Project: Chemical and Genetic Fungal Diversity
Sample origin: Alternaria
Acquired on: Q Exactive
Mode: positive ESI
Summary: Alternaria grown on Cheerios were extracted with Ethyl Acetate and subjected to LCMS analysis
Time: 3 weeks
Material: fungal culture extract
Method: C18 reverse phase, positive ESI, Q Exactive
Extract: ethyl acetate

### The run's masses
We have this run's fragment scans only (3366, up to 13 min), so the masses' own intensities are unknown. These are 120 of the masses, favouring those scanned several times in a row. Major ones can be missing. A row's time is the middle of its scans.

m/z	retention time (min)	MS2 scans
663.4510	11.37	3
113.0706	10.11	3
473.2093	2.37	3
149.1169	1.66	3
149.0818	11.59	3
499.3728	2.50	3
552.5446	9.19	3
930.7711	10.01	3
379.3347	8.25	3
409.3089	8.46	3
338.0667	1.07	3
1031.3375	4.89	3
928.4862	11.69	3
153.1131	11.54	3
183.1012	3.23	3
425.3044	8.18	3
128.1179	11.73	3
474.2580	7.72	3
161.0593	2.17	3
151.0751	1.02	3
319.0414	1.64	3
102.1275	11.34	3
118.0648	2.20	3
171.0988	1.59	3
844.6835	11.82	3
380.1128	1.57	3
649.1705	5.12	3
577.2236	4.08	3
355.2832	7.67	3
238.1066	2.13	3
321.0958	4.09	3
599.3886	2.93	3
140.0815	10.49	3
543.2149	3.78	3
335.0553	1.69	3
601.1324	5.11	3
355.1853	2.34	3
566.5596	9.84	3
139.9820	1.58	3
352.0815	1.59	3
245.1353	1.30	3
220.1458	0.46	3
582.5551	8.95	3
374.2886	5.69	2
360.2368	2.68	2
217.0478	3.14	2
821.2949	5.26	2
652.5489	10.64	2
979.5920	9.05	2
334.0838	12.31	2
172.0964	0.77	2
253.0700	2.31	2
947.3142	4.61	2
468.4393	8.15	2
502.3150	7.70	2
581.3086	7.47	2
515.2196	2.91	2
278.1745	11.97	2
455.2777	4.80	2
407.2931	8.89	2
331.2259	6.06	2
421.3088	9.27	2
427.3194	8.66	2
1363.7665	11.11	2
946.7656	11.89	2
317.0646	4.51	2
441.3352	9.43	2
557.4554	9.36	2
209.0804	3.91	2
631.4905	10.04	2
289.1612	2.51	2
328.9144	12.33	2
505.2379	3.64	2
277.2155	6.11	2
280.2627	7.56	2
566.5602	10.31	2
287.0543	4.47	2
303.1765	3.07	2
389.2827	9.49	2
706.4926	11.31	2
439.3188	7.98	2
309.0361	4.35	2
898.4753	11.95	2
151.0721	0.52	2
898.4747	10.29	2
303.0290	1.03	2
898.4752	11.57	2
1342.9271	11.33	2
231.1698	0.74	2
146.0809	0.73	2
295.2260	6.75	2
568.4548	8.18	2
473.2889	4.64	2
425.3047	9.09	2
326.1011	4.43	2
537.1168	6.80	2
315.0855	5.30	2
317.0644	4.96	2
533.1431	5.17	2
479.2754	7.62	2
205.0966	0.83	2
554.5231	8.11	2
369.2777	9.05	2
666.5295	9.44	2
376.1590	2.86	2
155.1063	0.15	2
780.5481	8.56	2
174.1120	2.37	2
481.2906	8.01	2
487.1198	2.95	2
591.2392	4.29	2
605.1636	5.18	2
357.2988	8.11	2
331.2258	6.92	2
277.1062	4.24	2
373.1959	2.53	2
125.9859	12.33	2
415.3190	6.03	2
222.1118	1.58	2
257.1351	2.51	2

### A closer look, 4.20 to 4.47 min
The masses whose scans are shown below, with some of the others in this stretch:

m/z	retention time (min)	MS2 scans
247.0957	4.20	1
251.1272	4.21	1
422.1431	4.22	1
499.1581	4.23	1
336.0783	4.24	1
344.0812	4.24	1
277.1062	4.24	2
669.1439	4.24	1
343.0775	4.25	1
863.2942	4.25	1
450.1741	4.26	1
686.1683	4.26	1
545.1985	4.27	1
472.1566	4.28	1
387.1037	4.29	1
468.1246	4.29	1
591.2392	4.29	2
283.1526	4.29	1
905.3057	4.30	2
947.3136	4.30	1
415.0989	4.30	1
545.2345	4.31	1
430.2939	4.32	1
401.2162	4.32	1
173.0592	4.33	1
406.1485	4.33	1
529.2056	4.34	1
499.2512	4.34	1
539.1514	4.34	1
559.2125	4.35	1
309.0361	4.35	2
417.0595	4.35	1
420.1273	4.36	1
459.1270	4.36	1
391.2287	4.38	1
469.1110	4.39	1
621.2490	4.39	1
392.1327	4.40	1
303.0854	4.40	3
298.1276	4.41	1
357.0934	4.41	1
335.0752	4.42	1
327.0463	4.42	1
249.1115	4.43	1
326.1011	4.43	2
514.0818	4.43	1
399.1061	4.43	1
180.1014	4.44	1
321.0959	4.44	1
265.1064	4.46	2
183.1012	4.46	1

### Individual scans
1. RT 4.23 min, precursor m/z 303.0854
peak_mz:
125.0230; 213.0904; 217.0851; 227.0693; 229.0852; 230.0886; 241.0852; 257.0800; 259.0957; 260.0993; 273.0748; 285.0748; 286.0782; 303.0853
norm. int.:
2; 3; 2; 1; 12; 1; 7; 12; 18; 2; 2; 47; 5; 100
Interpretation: Ion formula C16H15O6+; adduct and structure open. Possibly formed in the source. Confidence 1.00.
Assigned peaks: 303.0853 C16H15O6+ precursor; 285.0748 C16H13O5+ loss of H2O; 273.0748 C15H13O5+ loss of CH2O; 259.0957 C15H15O4+ loss of CO2; 257.0800 C15H13O4+ loss of CH2O2; 241.0852 C15H13O3+ loss of CH2O3; 229.0852 C14H13O3+ loss of C2H2O3; 217.0851 C13H13O3+ loss of C3H2O3; 213.0904 C14H13O2+ loss of C2H2O4; 125.0230 C6H5O3+ loss of C10H10O3

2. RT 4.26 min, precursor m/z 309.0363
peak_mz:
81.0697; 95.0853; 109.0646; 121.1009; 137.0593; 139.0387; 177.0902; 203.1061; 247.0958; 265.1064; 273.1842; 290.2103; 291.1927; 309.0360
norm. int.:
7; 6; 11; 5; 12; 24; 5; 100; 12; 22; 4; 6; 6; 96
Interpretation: Tentative composition C15H10NaO6+. A better scan would help confirm this.

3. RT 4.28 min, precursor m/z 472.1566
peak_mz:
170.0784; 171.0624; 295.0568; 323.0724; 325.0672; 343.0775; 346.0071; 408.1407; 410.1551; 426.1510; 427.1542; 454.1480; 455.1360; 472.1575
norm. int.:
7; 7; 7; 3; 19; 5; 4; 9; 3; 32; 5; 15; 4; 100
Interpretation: Ion C22H27NNaO9+, likely [M+Na]+ of C22H27NO9; structure open. This ion alone may not settle the call. Confidence 0.90.
Assigned peaks: 472.1575 C22H27NNaO9+ precursor; 426.1510 C21H25NNaO7+ loss of CH2O2; 410.1551 C21H25NNaO6+ loss of CH2O3; 408.1407 C21H23NNaO6+ loss of CH2O2 + H2O; 343.0775 C16H16NaO7+ loss of C6H11NO2; 325.0672 C16H14NaO6+ loss of C6H13NO3; 323.0724 C13H16NaO8+ loss of C9H11NO; 295.0568 C15H12NaO5+ loss of C7H15NO4; 171.0624 C6H12NaO4+; 170.0784 C6H13NNaO3+

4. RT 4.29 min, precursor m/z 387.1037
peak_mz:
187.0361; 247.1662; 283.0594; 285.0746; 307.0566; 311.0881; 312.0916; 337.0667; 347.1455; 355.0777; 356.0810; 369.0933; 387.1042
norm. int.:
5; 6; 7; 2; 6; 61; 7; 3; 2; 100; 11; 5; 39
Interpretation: Ion C18H20NaO8+, likely [M+Na]+ of C18H20O8; structure open. Confidence 0.99. Class: Benzene and substituted derivatives.
Assigned peaks: 387.1042 C18H20NaO8+ precursor; 369.0933 C18H18NaO7+ loss of H2O; 355.0777 C17H16NaO7+ loss of CH4O; 311.0881 C16H16NaO5+ loss of C2H4O3; 283.0594 C16H11O5+; 187.0361 C9H8NaO3+

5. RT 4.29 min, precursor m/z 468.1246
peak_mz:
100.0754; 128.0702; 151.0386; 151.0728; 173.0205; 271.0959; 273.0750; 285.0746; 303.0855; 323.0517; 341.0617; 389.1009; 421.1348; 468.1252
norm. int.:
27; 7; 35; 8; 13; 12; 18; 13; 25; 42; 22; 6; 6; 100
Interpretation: Tentative composition C22H23NNaO9+. This ion alone may not settle the call. Confidence 0.77.
Assigned peaks: 468.1252 C22H23NNaO9+ precursor; 341.0617 C16H14NaO7+ loss of C6H9NO2; 323.0517 C16H12NaO6+ loss of C6H11NO3; 303.0855 C16H15O6+ loss of C6H8NNaO3; 285.0746 C16H13O5+ loss of C6H10NNaO4; 273.0750 C15H13O5+ loss of C7H10NNaO4; 271.0959 C16H15O4+ loss of C6H8NNaO5; 173.0205 C8H6NaO3+; 151.0728 C7H12NaO2+; 151.0386 C8H7O3+; 128.0702 C6H10NO2+; 100.0754 C5H10NO+

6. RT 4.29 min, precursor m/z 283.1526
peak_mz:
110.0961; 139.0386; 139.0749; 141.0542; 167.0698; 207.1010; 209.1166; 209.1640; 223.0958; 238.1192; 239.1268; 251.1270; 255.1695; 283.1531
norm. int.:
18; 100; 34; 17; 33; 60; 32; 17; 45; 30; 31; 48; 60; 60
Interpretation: Ion C15H23O5+, likely [M+H]+ of C15H22O5; structure open. Confidence 0.81.
Assigned peaks: 283.1531 C15H23O5+ precursor; 251.1270 C14H19O4+ loss of CH4O; 239.1268 C13H19O4+ loss of C2H4O; 238.1192 C13H18O4+•; 223.0958 C12H15O4+ loss of C3H8O; 209.1166 C12H17O3+ loss of C3H6O2; 207.1010 C12H15O3+ loss of C3H8O2; 167.0698 C9H11O3+ loss of C6H12O2; 141.0542 C7H9O3+ loss of C8H14O2; 139.0749 C8H11O2+ loss of C7H12O3; 139.0386 C7H7O3+ loss of C8H16O2

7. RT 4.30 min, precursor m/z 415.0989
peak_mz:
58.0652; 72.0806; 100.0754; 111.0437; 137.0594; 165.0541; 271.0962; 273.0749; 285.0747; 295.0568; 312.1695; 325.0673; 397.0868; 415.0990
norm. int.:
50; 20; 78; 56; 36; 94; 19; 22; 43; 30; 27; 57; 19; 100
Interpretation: Small ions: 137.0594 C8H9O2+, 111.0437 C6H7O2+, 100.0754 C5H10NO+, 72.0806 C4H10N+, 58.0652 C3H8N+. Ranked ion formulas (unconfirmed): C17H23N2O6S2+, score 0.17.

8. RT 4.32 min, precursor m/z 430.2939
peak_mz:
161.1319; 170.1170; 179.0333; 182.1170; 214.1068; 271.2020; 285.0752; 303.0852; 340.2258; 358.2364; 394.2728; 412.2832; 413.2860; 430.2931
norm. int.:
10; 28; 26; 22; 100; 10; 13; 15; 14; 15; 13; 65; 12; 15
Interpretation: C26H39NO4, [M+H]+: CCC(C)c1c(O)c(C(=O)C2C3C(C)CC(C)CC3C=CC2C2(C)OC2C)c(O)n1C or an isomer (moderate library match).
Assigned peaks: 430.2931 C26H40NO4+ precursor; 412.2832 C26H38NO3+ loss of H2O; 394.2728 C26H36NO2+ loss of 2 H2O; 358.2364 C22H32NO3+ loss of C4H8O; 340.2258 C22H30NO2+ loss of C4H10O2; 214.1068 C10H16NO4+; 182.1170 C10H16NO2+; 170.1170 C9H16NO2+; 161.1319 C12H17+

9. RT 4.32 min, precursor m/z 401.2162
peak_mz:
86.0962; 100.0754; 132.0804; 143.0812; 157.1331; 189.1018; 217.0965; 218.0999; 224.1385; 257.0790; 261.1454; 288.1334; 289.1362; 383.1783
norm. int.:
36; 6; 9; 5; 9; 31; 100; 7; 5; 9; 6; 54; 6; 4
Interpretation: Tentatively CC(C)CC1NC(=O)C(C)NC(=O)CNC(=O)C(=Cc2ccccc2)N(C)C1=O or a related isomer (C21H28N4O4, [M+H]+). Confidence 0.51. Class: Carboxylic acids and derivatives.
Possible structures for C21H28N4O4 [M+H]+ (probability): CC(C)CC1NC(=O)C(C)NC(=O)CNC(=O)C(=Cc2ccccc2)N(C)C1=O, p=22%; CCC(C)C1NC(=O)C(C)NC(=O)CNC(=O)C(=Cc2ccccc2)N(C)C1=O (in silico), p=3%; not listed, p=75%
Assigned peaks: 288.1334 C15H18N3O3+ loss of C6H11NO; 224.1385 C11H18N3O2+ loss of C10H11NO2; 217.0965 C12H13N2O2+ loss of C9H16N2O2; 189.1018 C11H13N2O+; 157.1331 C8H17N2O+; 143.0812 C6H11N2O2+; 132.0804 C9H10N+; 100.0754 C5H10NO+; 86.0962 C5H12N+

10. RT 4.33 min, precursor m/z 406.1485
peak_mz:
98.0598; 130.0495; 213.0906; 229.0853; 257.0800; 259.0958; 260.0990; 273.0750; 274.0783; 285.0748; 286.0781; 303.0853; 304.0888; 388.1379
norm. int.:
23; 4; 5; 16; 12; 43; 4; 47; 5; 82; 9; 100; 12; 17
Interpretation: Ion C20H24NO8+, likely [M+H]+ of C20H23NO8; structure open. Confidence 1.00. Class: Benzene and substituted derivatives.
Possible structures for C20H23NO8 [M+H]+ (probability): COc1cc(O)c(Oc2cc(C)cc(O)c2C(=O)NCCCC(=O)O)c(CO)c1 (in silico), p=18%; not listed, p=82%
Assigned peaks: 388.1379 C20H22NO7+ loss of H2O; 303.0853 C16H15O6+ loss of C4H9NO2; 285.0748 C16H13O5+ loss of C4H11NO3; 273.0750 C15H13O5+ loss of C5H11NO3; 259.0958 C15H15O4+ loss of C5H9NO4; 257.0800 C15H13O4+ loss of C5H11NO4; 229.0853 C14H13O3+ loss of C6H11NO5; 213.0906 C14H13O2+ loss of C6H11NO6; 130.0495 C5H8NO3+; 98.0598 C5H8NO+

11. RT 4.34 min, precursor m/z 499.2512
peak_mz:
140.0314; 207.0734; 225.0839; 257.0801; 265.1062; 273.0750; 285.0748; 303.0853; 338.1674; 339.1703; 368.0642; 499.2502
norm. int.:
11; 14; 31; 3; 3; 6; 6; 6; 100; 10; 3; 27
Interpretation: Tentative composition C24H36N4NaO6+. Confidence 0.54.
Assigned peaks: 499.2502 C24H36N4NaO6+ precursor; 338.1674 C14H25N3NaO5+ loss of C10H11NO; 303.0853 C16H15O6+ loss of C8H21N4Na; 285.0748 C16H13O5+; 273.0750 C15H13O5+; 225.0839 C8H14N2NaO4+; 207.0734 C8H12N2NaO3+; 140.0314 C4H7NNaO3+

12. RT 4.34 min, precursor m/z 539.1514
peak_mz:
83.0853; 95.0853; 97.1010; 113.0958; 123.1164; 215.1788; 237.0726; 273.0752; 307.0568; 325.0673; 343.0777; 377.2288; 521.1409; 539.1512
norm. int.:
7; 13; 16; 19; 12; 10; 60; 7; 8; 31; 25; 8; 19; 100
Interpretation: Tentative composition C26H28NaO11+. Confidence 0.85.
Assigned peaks: 539.1512 C26H28NaO11+ precursor; 521.1409 C26H26NaO10+ loss of H2O; 343.0777 C16H16NaO7+ loss of C10H12O4; 325.0673 C16H14NaO6+; 307.0568 C16H12NaO5+; 273.0752 C15H13O5+; 237.0726 C10H14NaO5+; 215.1788 C16H23+; 123.1164 C9H15+; 113.0958 C7H13O+; 97.1010 C7H13+; 95.0853 C7H11+; 83.0853 C6H11+

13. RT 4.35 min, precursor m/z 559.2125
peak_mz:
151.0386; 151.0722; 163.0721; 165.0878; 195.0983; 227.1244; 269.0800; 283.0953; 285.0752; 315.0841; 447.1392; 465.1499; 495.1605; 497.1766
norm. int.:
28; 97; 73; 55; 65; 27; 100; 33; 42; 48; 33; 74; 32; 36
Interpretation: Tentative composition C27H36NaO11+. This ion alone may not settle the call. Confidence 0.64.
Assigned peaks: 497.1766 C25H30NaO9+ loss of C2H6O2; 315.0841 C15H16NaO6+; 285.0752 C16H13O5+; 283.0953 C17H15O4+; 269.0800 C16H13O4+; 227.1244 C10H20NaO4+; 195.0983 C9H16NaO3+; 165.0878 C8H14NaO2+; 163.0721 C8H12NaO2+; 151.0722 C7H12NaO2+; 151.0386 C8H7O3+

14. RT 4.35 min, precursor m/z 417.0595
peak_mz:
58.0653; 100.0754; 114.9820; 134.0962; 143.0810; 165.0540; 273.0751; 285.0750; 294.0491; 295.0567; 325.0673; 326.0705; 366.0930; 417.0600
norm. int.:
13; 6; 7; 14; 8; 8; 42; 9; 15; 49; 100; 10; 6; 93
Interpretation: Small ions: 143.0810 C6H11N2O2+, 134.0962 C9H12N+, 100.0754 C5H10NO+, 58.0653 C3H8N+.

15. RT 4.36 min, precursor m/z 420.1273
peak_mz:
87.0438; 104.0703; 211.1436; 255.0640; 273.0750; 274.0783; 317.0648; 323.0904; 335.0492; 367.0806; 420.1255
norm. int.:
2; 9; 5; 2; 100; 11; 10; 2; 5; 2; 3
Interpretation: Tentative composition C20H22NO9+. Confidence 0.68.
Assigned peaks: 420.1255 C20H22NO9+ precursor; 317.0648 C16H13O7+ loss of C4H9NO2; 273.0750 C15H13O5+ loss of C5H9NO4

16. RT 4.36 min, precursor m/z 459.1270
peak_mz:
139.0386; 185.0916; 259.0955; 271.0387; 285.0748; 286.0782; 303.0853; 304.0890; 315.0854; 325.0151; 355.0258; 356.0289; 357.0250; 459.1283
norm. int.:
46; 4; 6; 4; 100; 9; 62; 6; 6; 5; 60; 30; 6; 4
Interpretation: Tentative composition C23H23O10+. Confidence 0.68.
Assigned peaks: 459.1283 C23H23O10+ precursor; 315.0854 C17H15O6+ loss of C6H8O4; 303.0853 C16H15O6+ loss of C7H8O4; 285.0748 C16H13O5+ loss of C7H10O5; 259.0955 C15H15O4+; 139.0386 C7H7O3+

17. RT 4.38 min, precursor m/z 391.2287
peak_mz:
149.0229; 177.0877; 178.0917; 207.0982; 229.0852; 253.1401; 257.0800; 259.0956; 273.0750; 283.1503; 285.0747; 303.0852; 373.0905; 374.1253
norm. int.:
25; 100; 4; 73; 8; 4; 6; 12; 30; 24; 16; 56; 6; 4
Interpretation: Ion C15H31N6O6+, likely [M+H]+ of C15H30N6O6; structure open. A better scan would help confirm this. Confidence 0.70.
Assigned peaks: 207.0982 C8H11N6O+; 177.0877 C7H9N6+; 149.0229 C8H5O3+

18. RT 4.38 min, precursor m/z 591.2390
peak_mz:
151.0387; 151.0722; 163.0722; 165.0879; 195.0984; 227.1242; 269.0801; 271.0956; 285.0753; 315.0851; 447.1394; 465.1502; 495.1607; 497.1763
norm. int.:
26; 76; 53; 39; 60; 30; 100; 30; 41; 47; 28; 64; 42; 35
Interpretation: No annotation.

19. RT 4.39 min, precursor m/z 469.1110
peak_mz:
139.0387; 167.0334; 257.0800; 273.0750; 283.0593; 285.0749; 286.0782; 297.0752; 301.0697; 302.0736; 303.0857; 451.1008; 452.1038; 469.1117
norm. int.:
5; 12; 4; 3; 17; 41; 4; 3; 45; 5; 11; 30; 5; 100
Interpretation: Tentative composition C24H21O10+. Confidence 0.83.
Possible structures for C24H20O10 [M+H]+ (probability): Apocynin A, O=C1CC(c2ccc(O)c(O)c2)c2c(cc(O)c3c2OC(c2cc(O)c(O)c(O)c2)C(O)C3)O1, p=38%; O=C1CC(c2ccc(O)c(O)c2)c2c(O)cc3c(c2O1)CC(O)C(c1cc(O)c(O)c(O)c1)O3, p=4%; not listed, p=58%
Assigned peaks: 469.1117 C24H21O10+ precursor; 451.1008 C24H19O9+ loss of H2O; 303.0857 C16H15O6+ loss of C8H6O4; 301.0697 C16H13O6+ loss of C8H8O4; 297.0752 C17H13O5+ loss of C7H8O5; 285.0749 C16H13O5+ loss of C8H8O5; 283.0593 C16H11O5+ loss of C8H10O5; 273.0750 C15H13O5+ loss of C9H8O5; 257.0800 C15H13O4+; 167.0334 C8H7O4+; 139.0387 C7H7O3+

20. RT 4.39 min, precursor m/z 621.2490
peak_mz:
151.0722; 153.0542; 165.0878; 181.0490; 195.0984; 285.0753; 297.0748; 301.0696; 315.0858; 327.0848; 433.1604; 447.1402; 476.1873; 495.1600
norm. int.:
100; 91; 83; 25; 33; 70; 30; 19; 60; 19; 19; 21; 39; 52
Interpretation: Small ions: 153.0542 C8H9O3+.

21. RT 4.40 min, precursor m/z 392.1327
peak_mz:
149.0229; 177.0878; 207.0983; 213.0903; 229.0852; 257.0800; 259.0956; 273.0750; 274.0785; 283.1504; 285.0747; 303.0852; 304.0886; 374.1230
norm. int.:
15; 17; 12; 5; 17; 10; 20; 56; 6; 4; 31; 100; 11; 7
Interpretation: Ion formula C19H22NO8+; adduct and structure open. Confidence 0.99.
Assigned peaks: 374.1230 C19H20NO7+ loss of H2O; 303.0852 C16H15O6+ loss of C3H7NO2; 285.0747 C16H13O5+ loss of C3H9NO3; 273.0750 C15H13O5+ loss of C4H9NO3; 259.0956 C15H15O4+ loss of C4H7NO4; 257.0800 C15H13O4+ loss of C4H9NO4; 229.0852 C14H13O3+ loss of C5H9NO5; 213.0903 C14H13O2+ loss of C5H9NO6; 149.0229 C8H5O3+

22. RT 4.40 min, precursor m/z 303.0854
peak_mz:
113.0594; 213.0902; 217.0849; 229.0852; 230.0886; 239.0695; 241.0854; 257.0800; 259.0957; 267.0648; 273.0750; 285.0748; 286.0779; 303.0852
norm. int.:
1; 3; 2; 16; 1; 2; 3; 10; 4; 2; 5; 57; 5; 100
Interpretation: Ion formula C16H15O6+; adduct and structure open. Confidence 1.00.
Assigned peaks: 303.0852 C16H15O6+ precursor; 285.0748 C16H13O5+ loss of H2O; 273.0750 C15H13O5+ loss of CH2O; 259.0957 C15H15O4+ loss of CO2; 257.0800 C15H13O4+ loss of CH2O2; 241.0854 C15H13O3+ loss of CH2O3; 229.0852 C14H13O3+ loss of C2H2O3; 213.0902 C14H13O2+ loss of C2H2O4

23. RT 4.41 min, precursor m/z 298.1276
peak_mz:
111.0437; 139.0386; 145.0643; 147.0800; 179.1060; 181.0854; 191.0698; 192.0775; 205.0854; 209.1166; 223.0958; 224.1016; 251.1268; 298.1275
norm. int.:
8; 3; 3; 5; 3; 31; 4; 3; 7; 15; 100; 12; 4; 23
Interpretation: Tentative composition C14H20NO6+. Confidence 0.81.
Assigned peaks: 298.1275 C14H20NO6+ precursor; 223.0958 C12H15O4+ loss of C2H5NO2; 209.1166 C12H17O3+ loss of C2H3NO3; 205.0854 C12H13O3+ loss of C2H7NO3; 181.0854 C10H13O3+ loss of C4H7NO3; 147.0800 C10H11O+ loss of C4H9NO5; 111.0437 C6H7O2+ loss of C8H13NO4

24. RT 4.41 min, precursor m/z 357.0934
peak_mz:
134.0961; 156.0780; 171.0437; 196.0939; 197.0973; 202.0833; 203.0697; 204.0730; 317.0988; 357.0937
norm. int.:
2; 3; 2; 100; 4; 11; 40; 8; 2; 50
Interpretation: Ion formula C17H18NaO7+; adduct and structure open. A better scan would help confirm this.

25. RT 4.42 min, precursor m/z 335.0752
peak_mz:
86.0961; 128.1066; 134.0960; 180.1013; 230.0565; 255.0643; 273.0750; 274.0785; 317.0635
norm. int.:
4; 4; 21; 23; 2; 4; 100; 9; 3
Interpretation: Ion formula C16H15O8+; adduct and structure open. This ion alone may not settle the call. Confidence 0.97.
Assigned peaks: 273.0750 C15H13O5+ loss of CH2O3

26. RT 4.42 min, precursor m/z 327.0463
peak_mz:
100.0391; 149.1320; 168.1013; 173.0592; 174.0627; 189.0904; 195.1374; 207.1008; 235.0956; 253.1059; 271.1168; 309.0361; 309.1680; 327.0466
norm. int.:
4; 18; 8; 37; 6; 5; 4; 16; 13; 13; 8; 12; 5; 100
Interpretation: Precursor loses H2O to 309.0361. Small ions: 100.0391 C4H6NO2+.

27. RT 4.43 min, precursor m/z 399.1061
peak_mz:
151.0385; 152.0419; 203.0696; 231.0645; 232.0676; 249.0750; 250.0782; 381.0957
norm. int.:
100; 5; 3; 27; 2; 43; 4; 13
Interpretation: Tentatively Mitorubrinol, Cc1cc(O)cc(O)c1C(=O)OC1(C)C(=O)C=C2C=C(C=CCO)OC=C2C1=O or a related isomer (C21H18O8, [M+H]+). Confidence 0.51.
Possible structures (probability): Mitorubrinol, Cc1cc(O)cc(O)c1C(=O)OC1(C)C(=O)C=C2C=C(C=CCO)OC=C2C1=O as [M+H]+, p=40%; Montagnuphilone A, Cc1cc(O)cc(O)c1C(=O)OC1CC2=C(COC(C=CC(=O)O)=C2)C(=O)C1(C)O as [M+H-H2O]+, p=4%; not listed, p=56%
Assigned peaks: 381.0957 C21H17O7+ loss of H2O; 249.0750 C13H13O5+ loss of C8H6O3; 231.0645 C13H11O4+ loss of C8H8O4; 151.0385 C8H7O3+

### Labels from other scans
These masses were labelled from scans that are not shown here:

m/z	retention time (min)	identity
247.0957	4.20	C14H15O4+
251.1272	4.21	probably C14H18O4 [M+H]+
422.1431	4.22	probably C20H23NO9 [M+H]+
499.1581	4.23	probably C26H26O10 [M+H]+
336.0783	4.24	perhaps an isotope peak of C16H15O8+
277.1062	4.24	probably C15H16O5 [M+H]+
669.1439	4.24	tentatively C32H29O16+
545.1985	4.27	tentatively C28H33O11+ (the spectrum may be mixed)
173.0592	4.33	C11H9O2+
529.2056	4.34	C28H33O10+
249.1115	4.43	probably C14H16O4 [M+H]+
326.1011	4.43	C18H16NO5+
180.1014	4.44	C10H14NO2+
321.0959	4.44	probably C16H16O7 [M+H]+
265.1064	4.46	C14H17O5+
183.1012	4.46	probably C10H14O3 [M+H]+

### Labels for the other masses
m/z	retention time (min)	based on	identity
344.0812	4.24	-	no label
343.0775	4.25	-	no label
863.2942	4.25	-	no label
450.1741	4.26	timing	probably [M+H]+ of the molecule that gives 472.1566 (C22H27NO9)
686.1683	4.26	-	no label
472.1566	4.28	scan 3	probably C22H27NO9 [M+Na]+
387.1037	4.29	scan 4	probably C18H20O8 [M+Na]+
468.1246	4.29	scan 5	tentatively C22H23NNaO9+
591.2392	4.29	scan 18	no label
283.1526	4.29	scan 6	probably C15H22O5 [M+H]+
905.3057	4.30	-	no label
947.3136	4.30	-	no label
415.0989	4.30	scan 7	no label
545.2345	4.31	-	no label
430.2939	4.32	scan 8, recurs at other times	tentatively CCC(C)c1c(O)c(C(=O)C2C3C(C)CC(C)CC3C=CC2C2(C)OC2C)c(O)n1C or an isomer, C26H39NO4 [M+H]+ (perhaps background, or a peak's tail)
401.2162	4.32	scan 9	tentatively CC(C)CC1NC(=O)C(C)NC(=O)CNC(=O)C(=Cc2ccccc2)N(C)C1=O or an isomer, C21H28N4O4 [M+H]+
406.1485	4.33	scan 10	probably C20H23NO8 [M+H]+
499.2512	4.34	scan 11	tentatively C24H36N4NaO6+
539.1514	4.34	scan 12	tentatively C26H28NaO11+
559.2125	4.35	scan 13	tentatively C27H36NaO11+
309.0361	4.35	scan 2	tentatively C15H10NaO6+
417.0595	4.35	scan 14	no label
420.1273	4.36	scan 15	tentatively C20H22NO9+
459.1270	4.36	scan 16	tentatively C23H23O10+
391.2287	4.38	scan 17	probably C15H30N6O6 [M+H]+
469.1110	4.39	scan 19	tentatively C24H21O10+
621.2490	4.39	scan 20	no label
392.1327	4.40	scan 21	C19H22NO8+
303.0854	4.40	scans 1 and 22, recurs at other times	C16H15O6+ (perhaps background, or a peak's tail)
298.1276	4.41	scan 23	tentatively C14H20NO6+
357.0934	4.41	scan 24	probably C17H18NaO7+
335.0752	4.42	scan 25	probably C16H15O8+
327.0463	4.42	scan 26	no label
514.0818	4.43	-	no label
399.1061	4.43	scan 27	tentatively Mitorubrinol or an isomer, C21H18O8 [M+H]+

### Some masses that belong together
- At 4.28 min, 2 masses probably come from one molecule, C22H27NO9: 472.1566 [M+Na]+ and 450.1741 [M+H]+.